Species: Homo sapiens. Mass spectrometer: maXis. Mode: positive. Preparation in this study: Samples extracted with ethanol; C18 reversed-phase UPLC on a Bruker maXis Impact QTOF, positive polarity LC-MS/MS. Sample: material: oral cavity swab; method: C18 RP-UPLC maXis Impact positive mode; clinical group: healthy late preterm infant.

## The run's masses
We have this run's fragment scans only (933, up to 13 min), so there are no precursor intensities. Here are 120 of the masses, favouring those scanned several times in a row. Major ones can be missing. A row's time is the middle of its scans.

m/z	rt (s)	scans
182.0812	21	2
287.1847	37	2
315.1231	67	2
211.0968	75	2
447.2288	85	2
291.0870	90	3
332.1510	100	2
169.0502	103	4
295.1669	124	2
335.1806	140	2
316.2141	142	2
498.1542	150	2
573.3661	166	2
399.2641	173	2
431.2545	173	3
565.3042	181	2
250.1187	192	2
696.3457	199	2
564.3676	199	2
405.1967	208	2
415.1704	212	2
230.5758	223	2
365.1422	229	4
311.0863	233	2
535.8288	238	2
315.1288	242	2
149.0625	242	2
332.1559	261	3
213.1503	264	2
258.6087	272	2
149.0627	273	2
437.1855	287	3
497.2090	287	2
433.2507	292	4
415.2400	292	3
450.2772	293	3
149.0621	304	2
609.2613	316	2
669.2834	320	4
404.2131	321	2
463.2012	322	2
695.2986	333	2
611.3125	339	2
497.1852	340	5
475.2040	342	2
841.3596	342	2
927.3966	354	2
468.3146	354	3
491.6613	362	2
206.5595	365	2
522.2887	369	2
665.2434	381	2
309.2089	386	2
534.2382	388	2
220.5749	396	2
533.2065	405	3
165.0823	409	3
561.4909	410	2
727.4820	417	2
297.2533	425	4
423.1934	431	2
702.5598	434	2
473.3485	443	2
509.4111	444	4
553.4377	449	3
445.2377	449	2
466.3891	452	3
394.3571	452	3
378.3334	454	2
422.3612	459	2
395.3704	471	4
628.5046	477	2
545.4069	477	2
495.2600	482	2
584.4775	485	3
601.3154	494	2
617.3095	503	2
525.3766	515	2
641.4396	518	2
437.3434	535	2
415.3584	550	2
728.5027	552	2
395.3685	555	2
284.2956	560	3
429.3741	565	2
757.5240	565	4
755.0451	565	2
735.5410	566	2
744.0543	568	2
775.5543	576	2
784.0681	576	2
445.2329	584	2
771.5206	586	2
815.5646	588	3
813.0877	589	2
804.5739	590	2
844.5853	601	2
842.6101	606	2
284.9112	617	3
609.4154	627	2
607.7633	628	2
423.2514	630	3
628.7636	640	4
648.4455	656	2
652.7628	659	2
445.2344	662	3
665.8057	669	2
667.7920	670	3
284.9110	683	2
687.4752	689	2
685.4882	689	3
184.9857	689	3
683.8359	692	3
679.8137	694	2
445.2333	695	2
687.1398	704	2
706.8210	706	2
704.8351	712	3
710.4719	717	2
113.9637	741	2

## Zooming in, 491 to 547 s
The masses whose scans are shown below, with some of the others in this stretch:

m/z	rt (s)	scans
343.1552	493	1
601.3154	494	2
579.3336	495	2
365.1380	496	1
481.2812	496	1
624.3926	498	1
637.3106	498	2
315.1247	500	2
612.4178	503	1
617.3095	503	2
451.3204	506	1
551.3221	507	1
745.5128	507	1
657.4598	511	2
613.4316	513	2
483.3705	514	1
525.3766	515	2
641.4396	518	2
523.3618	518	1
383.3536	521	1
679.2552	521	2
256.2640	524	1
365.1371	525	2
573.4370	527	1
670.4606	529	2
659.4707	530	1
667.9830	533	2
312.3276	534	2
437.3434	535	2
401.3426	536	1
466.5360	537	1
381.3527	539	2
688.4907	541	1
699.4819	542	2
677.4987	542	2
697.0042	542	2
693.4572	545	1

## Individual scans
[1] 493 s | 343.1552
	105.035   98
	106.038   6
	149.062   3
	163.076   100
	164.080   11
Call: Tentatively Di(propylene glycol) dibenzoate, CC(COCC(C)OC(=O)c1ccccc1)OC(=O)c1ccccc1 (C20H22O5, [M+H]+). Estimated probability 0.61. Class: Benzene and substituted derivatives.
Chance of each structure for C20H22O5 [M+H]+:
- Di(propylene glycol) dibenzoate, CC(COCC(C)OC(=O)c1ccccc1)OC(=O)c1ccccc1, p=0.61
- 2-(2-benzoyloxypropoxy)propyl benzoate, CC(COC(=O)c1ccccc1)OCC(C)OC(=O)c1ccccc1, p=0.11
- 3-(3-benzoyloxypropoxy)propyl benzoate, O=C(OCCCOCCCOC(=O)c1ccccc1)c1ccccc1, p=0.10
- 2-(1-benzoyloxypropan-2-yloxy)propyl benzoate, CC(COC(=O)c1ccccc1)OC(C)COC(=O)c1ccccc1, p=0.09
- other, p=0.09
Fragment ions:
- 163.076: C10H11O2+
- 105.035: C7H5O+

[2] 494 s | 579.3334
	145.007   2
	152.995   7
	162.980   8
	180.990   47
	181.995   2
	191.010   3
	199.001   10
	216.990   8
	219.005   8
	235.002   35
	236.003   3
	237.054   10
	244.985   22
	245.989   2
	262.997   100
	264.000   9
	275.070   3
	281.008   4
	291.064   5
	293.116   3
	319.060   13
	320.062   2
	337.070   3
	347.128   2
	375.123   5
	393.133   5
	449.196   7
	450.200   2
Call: Likely formula C28H51O10P ([M+H]+, ion C28H52O10P+). This scan alone may not settle the call. Estimated probability 0.77.
Chance of each structure for C28H51O10P [M+H]+:
- CCCCOC(=O)CC(C(=O)OCCCC)P(=O)(OCCCC)C(CC(=O)OCCCC)C(=O)OCCCC (in silico), p=0.13
- other, p=0.87
Fragment ions:
- 449.196: C20H34O9P+
- 393.133: C16H26O9P+
- 244.985: C8H6O7P+
- 219.005: C7H8O6P+
- 216.990: C7H6O6P+
- 199.001: C4H8O7P+
- 180.990: C4H6O6P+
- 162.980: C4H4O5P+
- 152.995: C3H6O5P+

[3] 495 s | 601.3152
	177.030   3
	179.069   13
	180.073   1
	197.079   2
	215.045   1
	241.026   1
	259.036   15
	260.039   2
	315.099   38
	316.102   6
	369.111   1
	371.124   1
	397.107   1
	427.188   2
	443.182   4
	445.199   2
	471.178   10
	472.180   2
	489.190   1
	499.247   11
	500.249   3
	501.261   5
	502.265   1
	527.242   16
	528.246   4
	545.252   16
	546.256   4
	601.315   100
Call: Elutes with scan 2, and the two masses fit one molecule, C28H51O10P, as [M+H]+ there and [M+Na]+ here. That would make the ion C28H51NaO10P+.
Fragment ions:
- 601.315: C28H51NaO10P+ precursor
- 545.252: C24H43NaO10P+ loss of C4H8
- 527.242: C24H41NaO9P+ loss of C4H10O
- 471.178: C20H33NaO9P+
- 443.182: C19H33NaO8P+
- 427.188: C19H33NaO7P+
- 197.079: C8H14NaO4+
- 179.069: C8H12NaO3+
- 177.030: C4H11NaO4P+

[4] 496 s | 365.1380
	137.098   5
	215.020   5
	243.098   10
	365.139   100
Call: Likely formula C20H22O5 ([M+Na]+, ion C20H22NaO5+). This scan alone may not settle the call. Estimated probability 0.84.
Chance of each structure for C20H22O5 [M+Na]+:
- Di(propylene glycol) dibenzoate, CC(COCC(C)OC(=O)c1ccccc1)OC(=O)c1ccccc1, p=0.23
- 2-(2-benzoyloxypropoxy)propyl benzoate, CC(COC(=O)c1ccccc1)OCC(C)OC(=O)c1ccccc1, p=0.16
- 3-(3-benzoyloxypropoxy)propyl benzoate, O=C(OCCCOCCCOC(=O)c1ccccc1)c1ccccc1, p=0.12
- 2-(1-benzoyloxypropan-2-yloxy)propyl benzoate, CC(COC(=O)c1ccccc1)OC(C)COC(=O)c1ccccc1, p=0.05
- other, p=0.44
Fragment ions:
- 365.139: C20H22NaO5+ precursor
- 243.098: C13H16NaO3+
- 137.098: C9H13O+

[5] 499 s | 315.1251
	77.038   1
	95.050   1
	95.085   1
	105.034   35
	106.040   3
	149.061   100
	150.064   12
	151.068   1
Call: Likely Diethylene glycol dibenzoate, O=C(OCCOCCOC(=O)c1ccccc1)c1ccccc1 or a close isomer (C18H18O5, [M+H]+). Estimated probability 0.89.
Chance of each structure for C18H18O5 [M+H]+:
- Diethylene glycol dibenzoate, O=C(OCCOCCOC(=O)c1ccccc1)c1ccccc1, p=0.45
- other, p=0.55
Fragment ions:
- 149.061: C9H9O2+
- 105.034: C7H5O+

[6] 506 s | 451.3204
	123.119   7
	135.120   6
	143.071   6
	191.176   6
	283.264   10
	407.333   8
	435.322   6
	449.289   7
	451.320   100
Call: Ion formula probably C30H43O3+. This scan alone may not settle the call. Estimated probability 0.72.
Fragment ions:
- 451.320: C30H43O3+ precursor
- 407.333: C29H43O+ loss of CO2
- 283.264: C18H35O2+
- 143.071: C7H11O3+
- 123.119: C9H15+

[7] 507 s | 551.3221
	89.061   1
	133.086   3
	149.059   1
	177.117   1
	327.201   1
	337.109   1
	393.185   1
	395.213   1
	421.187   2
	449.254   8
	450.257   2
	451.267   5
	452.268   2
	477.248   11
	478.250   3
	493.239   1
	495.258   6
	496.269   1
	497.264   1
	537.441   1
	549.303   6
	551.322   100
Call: Neutral losses: C4H8 to 495.258. Small ions: 89.061 C4H9O2+. No confident formula. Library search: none.

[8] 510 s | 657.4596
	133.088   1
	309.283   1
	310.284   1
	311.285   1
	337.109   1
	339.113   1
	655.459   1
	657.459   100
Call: Likely formula C34H66O10 ([M+Na]+, ion C34H66NaO10+). This scan alone may not settle the call. Estimated probability 0.80.
Chance of each structure for C34H66O10 [M+Na]+:
- CCCCCCCCC=CCCCCCCCC(=O)OCCOCCOCCOCCOCCOCCOCCOCCO, p=0.42
- other, p=0.58
Fragment ions:
- 657.459: C34H66NaO10+ precursor
- 309.283: C20H37O2+

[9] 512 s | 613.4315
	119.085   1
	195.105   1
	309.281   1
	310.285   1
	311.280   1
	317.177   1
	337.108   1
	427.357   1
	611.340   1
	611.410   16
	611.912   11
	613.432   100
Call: Ion formula probably C32H62NaO9+. Another ion of the same compound would help confirm this.

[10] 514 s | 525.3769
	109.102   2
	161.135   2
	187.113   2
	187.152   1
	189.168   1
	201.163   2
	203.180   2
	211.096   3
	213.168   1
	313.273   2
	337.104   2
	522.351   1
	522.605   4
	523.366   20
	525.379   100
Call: Likely formula C28H54O7 ([M+Na]+, ion C28H54NaO7+).

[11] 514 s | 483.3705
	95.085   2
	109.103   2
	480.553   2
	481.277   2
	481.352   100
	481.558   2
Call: Ranked ion formulas (unconfirmed): C28H51O6+ 0.34. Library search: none.

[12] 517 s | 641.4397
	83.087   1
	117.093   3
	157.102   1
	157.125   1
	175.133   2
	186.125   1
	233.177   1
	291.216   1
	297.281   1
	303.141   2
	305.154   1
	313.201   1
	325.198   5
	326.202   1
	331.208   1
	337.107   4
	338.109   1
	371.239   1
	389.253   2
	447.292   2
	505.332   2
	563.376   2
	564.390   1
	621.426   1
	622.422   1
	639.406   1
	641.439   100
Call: Small ions: 157.125 C9H17O2+, 83.087 C6H11+. No confident formula. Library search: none.

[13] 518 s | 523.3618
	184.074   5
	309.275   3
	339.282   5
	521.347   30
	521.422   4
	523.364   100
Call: Ion formula probably C28H52NaO7+. This scan alone may not settle the call.

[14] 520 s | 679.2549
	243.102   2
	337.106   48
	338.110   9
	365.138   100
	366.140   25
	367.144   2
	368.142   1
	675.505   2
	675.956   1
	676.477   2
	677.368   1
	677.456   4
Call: Ranked ion formulas (unconfirmed): C40H39O10+ 0.17. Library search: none.

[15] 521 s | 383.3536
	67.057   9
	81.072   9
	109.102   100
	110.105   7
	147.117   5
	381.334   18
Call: Likely formula C24H46O3 ([M+H]+, ion C24H47O3+). Estimated probability 0.81.
Fragment ions:
- 147.117: C11H15+
- 109.102: C8H13+
- 81.072: C6H9+

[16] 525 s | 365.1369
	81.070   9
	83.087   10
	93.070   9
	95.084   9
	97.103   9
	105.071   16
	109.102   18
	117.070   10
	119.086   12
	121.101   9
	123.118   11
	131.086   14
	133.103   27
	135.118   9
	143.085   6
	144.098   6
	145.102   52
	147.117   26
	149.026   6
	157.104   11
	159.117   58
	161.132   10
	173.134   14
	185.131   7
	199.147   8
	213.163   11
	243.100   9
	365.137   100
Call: Ion formula probably C22H21O5+. Estimated probability 0.64.
Fragment ions:
- 365.137: C22H21O5+ precursor
- 243.100: C15H15O3+
- 185.131: C14H17+
- 159.117: C12H15+
- 157.104: C12H13+
- 147.117: C11H15+
- 145.102: C11H13+
- 143.085: C11H11+
- 135.118: C10H15+
- 133.103: C10H13+
- 131.086: C10H11+
- 121.101: C9H13+
- 119.086: C9H11+
- 117.070: C9H9+
- 109.102: C8H13+
- 105.071: C8H9+
- 97.103: C7H13+
- 95.084: C7H11+
- 93.070: C7H9+
- 83.087: C6H11+
- 81.070: C6H9+

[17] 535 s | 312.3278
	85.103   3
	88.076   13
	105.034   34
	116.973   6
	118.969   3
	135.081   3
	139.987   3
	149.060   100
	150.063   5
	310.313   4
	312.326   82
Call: Composition C20H42NO+; not identified further. This scan alone may not settle the call.

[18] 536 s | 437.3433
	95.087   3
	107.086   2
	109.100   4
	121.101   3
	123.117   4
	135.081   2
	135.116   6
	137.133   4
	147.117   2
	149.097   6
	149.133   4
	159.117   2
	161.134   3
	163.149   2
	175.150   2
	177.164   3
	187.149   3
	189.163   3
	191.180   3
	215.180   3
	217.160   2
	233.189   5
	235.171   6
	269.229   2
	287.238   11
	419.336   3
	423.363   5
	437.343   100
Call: Ion formula probably C30H45O2+. Estimated probability 0.88.
Fragment ions:
- 437.343: C30H45O2+ precursor
- 419.336: C30H43O+ loss of H2O
- 287.238: C20H31O+
- 269.229: C20H29+
- 235.171: C15H23O2+
- 233.189: C16H25O+
- 217.160: C15H21O+
- 215.180: C16H23+
- 191.180: C14H23+
- 189.163: C14H21+
- 187.149: C14H19+
- 177.164: C13H21+
- 175.150: C13H19+
- 163.149: C12H19+
- 161.134: C12H17+
- 159.117: C12H15+
- 149.133: C11H17+
- 149.097: C10H13O+
- 147.117: C11H15+
- 137.133: C10H17+
- 135.116: C10H15+
- 135.081: C9H11O+
- 123.117: C9H15+
- 121.101: C9H13+
- 109.100: C8H13+
- 107.086: C8H11+
- 95.087: C7H11+

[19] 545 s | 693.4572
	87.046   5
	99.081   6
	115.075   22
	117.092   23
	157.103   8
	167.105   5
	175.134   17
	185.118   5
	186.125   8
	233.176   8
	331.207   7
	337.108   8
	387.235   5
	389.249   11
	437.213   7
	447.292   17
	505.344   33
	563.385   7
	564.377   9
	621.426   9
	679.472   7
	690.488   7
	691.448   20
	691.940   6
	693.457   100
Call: Ion formula probably C37H66NaO10+.
Fragment ions:
- 693.457: C37H66NaO10+ precursor
- 505.344: C26H49O9+
- 437.213: C21H34NaO8+
- 389.249: C18H38NaO7+
- 233.176: C12H25O4+
- 175.134: C9H19O3+
- 167.105: C8H16NaO2+
- 157.103: C12H13+
- 117.092: C6H13O2+
- 115.075: C6H11O2+
- 99.081: C6H11O+
- 87.046: C4H7O2+

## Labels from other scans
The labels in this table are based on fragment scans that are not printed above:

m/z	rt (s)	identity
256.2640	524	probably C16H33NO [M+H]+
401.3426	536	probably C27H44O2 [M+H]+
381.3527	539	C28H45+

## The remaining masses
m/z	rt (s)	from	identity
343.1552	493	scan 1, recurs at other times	tentatively Di(propylene glycol) dibenzoate, C20H22O5 [M+H]+, usually a lab contaminant (perhaps background, or a peak's tail)
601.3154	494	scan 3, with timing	probably [M+Na]+ of the molecule that gives 579.3336 (C28H51O10P)
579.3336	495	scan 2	probably C28H51O10P [M+H]+
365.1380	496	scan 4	probably C20H22O5 [M+Na]+
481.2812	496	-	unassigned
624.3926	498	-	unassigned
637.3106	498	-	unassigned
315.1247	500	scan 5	likely Diethylene glycol dibenzoate or an isomer, C18H18O5 [M+H]+, usually a lab contaminant
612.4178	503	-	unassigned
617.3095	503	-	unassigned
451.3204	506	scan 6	tentatively C30H43O3+
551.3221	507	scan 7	unassigned
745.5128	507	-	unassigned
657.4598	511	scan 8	probably C34H66O10 [M+Na]+
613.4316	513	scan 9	tentatively C32H62NaO9+
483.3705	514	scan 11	unassigned
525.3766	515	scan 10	probably C28H54O7 [M+Na]+
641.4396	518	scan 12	unassigned
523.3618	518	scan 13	tentatively C28H52NaO7+
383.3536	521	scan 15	probably C24H46O3 [M+H]+
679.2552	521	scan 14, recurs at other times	unassigned (perhaps background, or a peak's tail)
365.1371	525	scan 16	tentatively C22H21O5+
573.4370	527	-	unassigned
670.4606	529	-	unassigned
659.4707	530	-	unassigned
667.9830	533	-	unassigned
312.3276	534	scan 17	probably C20H42NO+
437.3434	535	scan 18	tentatively C30H45O2+
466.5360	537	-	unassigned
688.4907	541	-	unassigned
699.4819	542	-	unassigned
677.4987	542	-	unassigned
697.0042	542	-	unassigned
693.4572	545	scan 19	tentatively C37H66NaO10+

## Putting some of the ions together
- At 495 s, 2 masses probably come from one molecule, C28H51O10P: 579.3336 [M+H]+ and 601.3154 [M+Na]+.